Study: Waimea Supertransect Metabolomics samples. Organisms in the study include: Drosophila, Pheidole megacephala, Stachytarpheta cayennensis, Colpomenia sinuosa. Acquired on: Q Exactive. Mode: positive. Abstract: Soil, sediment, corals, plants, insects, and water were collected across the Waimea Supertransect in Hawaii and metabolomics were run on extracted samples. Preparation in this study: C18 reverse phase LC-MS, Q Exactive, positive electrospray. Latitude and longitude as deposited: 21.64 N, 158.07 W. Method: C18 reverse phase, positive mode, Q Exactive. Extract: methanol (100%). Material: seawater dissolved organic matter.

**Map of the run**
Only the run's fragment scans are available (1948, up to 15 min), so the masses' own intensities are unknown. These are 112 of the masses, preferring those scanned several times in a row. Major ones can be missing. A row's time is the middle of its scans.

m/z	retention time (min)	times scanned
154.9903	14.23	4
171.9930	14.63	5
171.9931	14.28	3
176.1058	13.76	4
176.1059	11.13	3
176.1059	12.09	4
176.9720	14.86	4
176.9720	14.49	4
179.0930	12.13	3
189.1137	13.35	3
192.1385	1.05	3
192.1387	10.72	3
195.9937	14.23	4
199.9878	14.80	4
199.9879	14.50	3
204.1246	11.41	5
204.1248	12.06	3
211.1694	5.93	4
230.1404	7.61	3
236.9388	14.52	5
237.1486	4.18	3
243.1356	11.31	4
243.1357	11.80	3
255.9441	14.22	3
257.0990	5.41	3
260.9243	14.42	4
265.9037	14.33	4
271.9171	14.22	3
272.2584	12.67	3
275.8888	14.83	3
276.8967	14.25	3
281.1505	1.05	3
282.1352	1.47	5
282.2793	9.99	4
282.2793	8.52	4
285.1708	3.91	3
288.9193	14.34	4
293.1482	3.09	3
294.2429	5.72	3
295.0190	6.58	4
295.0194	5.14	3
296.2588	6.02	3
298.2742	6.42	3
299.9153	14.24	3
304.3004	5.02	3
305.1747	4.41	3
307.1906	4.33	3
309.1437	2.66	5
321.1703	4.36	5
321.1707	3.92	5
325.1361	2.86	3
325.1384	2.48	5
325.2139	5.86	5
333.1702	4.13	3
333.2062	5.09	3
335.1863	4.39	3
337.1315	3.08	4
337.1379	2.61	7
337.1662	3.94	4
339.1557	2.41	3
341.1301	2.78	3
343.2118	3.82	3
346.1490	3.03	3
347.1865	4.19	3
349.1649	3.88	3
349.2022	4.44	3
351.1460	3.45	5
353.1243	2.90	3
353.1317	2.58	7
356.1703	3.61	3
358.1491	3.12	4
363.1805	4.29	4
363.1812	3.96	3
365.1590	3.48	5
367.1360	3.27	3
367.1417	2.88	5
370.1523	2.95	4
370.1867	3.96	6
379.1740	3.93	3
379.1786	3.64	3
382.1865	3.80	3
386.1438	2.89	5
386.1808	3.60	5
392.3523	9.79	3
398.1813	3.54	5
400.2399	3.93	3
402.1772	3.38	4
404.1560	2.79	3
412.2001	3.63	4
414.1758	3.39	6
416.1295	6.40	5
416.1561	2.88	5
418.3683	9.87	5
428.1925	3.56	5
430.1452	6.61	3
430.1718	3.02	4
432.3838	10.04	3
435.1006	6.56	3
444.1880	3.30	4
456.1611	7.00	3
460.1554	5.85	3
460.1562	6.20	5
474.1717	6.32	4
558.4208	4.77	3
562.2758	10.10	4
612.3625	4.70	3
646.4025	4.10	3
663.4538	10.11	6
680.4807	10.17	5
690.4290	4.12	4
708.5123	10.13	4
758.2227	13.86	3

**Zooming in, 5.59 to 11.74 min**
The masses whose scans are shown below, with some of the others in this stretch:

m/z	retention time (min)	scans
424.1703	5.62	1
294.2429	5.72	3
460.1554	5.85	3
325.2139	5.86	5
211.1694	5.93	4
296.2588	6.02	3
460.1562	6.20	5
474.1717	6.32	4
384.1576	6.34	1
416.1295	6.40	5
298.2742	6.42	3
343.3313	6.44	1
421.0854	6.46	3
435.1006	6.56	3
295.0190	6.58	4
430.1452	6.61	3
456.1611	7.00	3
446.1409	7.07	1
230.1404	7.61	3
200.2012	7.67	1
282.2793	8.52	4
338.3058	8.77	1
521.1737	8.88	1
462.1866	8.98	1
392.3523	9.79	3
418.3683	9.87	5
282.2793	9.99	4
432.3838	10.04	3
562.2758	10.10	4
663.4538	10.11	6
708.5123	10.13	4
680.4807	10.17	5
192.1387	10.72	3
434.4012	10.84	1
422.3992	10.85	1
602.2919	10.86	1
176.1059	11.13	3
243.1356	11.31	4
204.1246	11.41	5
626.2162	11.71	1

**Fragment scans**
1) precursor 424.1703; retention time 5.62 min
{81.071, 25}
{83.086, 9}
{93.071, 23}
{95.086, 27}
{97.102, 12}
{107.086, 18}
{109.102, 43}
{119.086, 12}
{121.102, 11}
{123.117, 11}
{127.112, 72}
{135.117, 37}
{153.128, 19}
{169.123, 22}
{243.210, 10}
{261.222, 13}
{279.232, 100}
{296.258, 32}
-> Low-mass fragments fit 135.117 C10H15+, 127.112 C8H15O+, 123.117 C9H15+, 121.102 C9H13+, 119.086 C9H11+, 109.102 C8H13+, 107.086 C8H11+, 97.102 C7H13+, 95.086 C7H11+, 93.071 C7H9+, 83.086 C6H11+, 81.071 C6H9+.

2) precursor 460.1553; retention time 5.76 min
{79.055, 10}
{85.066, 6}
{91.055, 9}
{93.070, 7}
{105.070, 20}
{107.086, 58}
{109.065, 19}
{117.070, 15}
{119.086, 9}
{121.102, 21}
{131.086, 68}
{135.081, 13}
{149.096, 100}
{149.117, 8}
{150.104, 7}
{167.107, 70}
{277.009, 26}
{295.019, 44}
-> Ranked ion formulas (unconfirmed): C18H26N3O11+, score 0.12. Low-mass fragments fit 149.117 C7H17O3+, 131.086 C10H11+, 121.102 C9H13+, 119.086 C9H11+, 117.070 C9H9+, 109.065 C7H9O+, 107.086 C8H11+, 105.070 C8H9+, 93.070 C7H9+, 91.055 C7H7+, 85.066 C5H9O+, 79.055 C6H7+.

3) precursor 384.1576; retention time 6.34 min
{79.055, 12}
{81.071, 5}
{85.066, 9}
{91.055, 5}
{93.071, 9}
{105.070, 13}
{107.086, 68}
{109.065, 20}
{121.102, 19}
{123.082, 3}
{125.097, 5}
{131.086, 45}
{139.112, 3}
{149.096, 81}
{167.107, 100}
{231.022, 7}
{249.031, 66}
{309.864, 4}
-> Best ion formula, uncertain: C20H27KNO4+. This ion alone may not settle the call.
Fragment ions: 79.055 C6H7+; 81.071 C6H9+; 85.066 C5H9O+; 91.055 C7H7+; 93.071 C7H9+; 105.070 C8H9+; 107.086 C8H11+; 109.065 C7H9O+; 121.102 C9H13+; 125.097 C8H13O+; 131.086 C10H11+; 149.096 C10H13O+; 167.107 C10H15O2+

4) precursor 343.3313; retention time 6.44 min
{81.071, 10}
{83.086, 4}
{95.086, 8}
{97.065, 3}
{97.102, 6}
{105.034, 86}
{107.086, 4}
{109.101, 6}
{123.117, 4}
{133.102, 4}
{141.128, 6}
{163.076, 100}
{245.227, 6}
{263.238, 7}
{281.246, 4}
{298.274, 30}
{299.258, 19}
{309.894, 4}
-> Ranked ion formulas (unconfirmed): C20H43N2O2+, score 0.23. Mass differences fit C2H7N to 298.274. Low-mass fragments fit 109.101 C8H13+, 97.102 C7H13+, 95.086 C7H11+, 81.071 C6H9+.

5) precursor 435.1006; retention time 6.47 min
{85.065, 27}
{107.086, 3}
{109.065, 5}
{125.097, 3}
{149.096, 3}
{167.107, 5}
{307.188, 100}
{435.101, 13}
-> Low-mass fragments fit 109.065 C7H9O+, 85.065 C5H9O+.

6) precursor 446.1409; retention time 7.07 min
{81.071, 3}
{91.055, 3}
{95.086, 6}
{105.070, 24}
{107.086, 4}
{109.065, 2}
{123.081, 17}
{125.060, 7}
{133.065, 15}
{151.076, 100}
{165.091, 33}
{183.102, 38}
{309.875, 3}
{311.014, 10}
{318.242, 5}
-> Low-mass fragments fit 125.060 C7H9O2+, 123.081 C8H11O+, 105.070 C8H9+, 95.086 C7H11+.

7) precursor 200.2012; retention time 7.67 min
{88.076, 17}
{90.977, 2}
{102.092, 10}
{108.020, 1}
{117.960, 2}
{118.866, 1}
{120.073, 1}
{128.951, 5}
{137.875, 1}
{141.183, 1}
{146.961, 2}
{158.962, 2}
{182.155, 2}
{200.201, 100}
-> Ranked ion formulas (unconfirmed): C12H26NO+, score 0.36. Low-mass fragments fit 102.092 C5H12NO+, 88.076 C4H10NO+.

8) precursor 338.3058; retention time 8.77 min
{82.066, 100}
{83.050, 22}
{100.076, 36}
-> C21H40NO2+; most likely C21H39NO2 as [M+H]+. No structure assigned.
Fragment ions: 82.066 C5H8N+; 83.050 C5H7O+; 100.076 C5H10NO+

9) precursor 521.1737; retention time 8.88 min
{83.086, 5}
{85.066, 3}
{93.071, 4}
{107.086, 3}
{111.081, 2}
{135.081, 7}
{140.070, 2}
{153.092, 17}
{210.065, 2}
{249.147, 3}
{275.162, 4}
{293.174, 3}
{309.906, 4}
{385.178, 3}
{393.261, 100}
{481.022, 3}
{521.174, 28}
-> Low-mass fragments fit 135.081 C9H11O+, 83.086 C6H11+.

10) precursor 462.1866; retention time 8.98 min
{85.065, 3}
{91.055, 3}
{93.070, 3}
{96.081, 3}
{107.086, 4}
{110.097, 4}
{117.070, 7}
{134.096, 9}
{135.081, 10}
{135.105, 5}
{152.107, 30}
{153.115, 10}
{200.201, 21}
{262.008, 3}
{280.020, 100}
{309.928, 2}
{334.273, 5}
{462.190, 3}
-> Low-mass fragments fit 135.081 C9H11O+, 134.096 C9H12N+, 117.070 C9H9+.

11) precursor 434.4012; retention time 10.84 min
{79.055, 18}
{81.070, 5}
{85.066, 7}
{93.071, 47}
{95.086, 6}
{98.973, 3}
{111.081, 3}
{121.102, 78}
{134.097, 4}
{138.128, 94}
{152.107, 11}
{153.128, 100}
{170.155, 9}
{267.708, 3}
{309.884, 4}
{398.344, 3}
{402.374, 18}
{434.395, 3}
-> C28H52NO2+; most likely C28H51NO2 as [M+H]+. No structure assigned.
Fragment ions: 79.055 C6H7+; 81.070 C6H9+; 85.066 C5H9O+; 93.071 C7H9+; 95.086 C7H11+; 121.102 C9H13+; 134.097 C9H12N+; 138.128 C9H16N+; 152.107 C9H14NO+; 153.128 C10H17O+; 170.155 C10H20NO+; 402.374 C27H48NO+

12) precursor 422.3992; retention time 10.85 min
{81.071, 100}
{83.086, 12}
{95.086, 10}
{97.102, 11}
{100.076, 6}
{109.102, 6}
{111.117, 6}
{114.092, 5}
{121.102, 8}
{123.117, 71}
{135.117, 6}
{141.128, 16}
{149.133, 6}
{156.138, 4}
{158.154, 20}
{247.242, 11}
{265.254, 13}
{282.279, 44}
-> Best ion formula, uncertain: C27H52NO2+.
Fragment ions: 81.071 C6H9+; 83.086 C6H11+; 95.086 C7H11+; 97.102 C7H13+; 100.076 C5H10NO+; 109.102 C8H13+; 111.117 C8H15+; 114.092 C6H12NO+; 121.102 C9H13+; 123.117 C9H15+; 135.117 C10H15+; 141.128 C9H17O+; 149.133 C11H17+; 156.138 C9H18NO+; 158.154 C9H20NO+; 247.242 C18H31+; 265.254 C18H33O+; 282.279 C18H36NO+

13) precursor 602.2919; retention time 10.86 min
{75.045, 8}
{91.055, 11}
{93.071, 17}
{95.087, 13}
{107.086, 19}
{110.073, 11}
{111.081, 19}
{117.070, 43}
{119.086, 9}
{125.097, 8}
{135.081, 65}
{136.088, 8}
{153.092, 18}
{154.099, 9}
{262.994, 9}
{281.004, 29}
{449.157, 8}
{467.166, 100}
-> Low-mass fragments fit 153.092 C9H13O2+, 125.097 C8H13O+, 119.086 C9H11+, 117.070 C9H9+, 111.081 C7H11O+, 107.086 C8H11+, 95.087 C7H11+, 93.071 C7H9+, 91.055 C7H7+, 75.045 C3H7O2+.

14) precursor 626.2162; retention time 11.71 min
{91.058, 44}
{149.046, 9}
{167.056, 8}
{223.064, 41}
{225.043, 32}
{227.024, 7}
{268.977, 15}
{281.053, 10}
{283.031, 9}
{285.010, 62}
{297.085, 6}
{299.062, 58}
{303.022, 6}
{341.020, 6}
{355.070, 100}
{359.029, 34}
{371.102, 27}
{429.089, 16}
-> Reads as siloxane background ion.

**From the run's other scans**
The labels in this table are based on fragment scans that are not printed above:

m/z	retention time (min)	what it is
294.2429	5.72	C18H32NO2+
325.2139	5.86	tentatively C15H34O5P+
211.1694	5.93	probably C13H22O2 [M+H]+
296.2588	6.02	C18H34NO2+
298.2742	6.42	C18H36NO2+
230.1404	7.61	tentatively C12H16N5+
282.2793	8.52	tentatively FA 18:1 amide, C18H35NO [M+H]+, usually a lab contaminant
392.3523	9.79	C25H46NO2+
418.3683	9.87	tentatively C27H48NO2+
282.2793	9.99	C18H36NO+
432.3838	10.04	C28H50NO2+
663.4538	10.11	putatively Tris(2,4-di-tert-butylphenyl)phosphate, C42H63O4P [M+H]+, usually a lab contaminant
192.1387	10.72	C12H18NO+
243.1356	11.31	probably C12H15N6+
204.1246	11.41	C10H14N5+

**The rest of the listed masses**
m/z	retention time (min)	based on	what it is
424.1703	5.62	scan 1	unassigned
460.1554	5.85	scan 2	unassigned
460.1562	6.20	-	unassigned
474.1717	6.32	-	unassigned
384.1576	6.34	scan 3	tentatively C20H27KNO4+
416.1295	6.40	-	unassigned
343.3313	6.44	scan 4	unassigned
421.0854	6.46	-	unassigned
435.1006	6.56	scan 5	unassigned
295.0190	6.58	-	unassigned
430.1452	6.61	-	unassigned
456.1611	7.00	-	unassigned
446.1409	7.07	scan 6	unassigned
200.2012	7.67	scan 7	unassigned
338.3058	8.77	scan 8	probably C21H39NO2 [M+H]+
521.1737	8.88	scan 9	unassigned
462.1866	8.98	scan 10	unassigned
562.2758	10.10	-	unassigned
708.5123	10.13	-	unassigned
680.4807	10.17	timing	probably [M+NH4]+ of the molecule that gives 663.4538 (putatively Tris(2,4-di-tert-butylphenyl)phosphate), usually a lab contaminant
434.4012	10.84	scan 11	probably C28H51NO2 [M+H]+
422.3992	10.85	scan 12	tentatively C27H52NO2+
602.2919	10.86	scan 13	unassigned
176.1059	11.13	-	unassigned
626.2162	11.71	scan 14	probably a siloxane background ion

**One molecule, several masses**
- At 10.11 min, 2 masses probably come from one molecule, putatively Tris(2,4-di-tert-butylphenyl)phosphate (C42H63O4P), usually a lab contaminant: 663.4538 [M+H]+ and 680.4807 [M+NH4]+.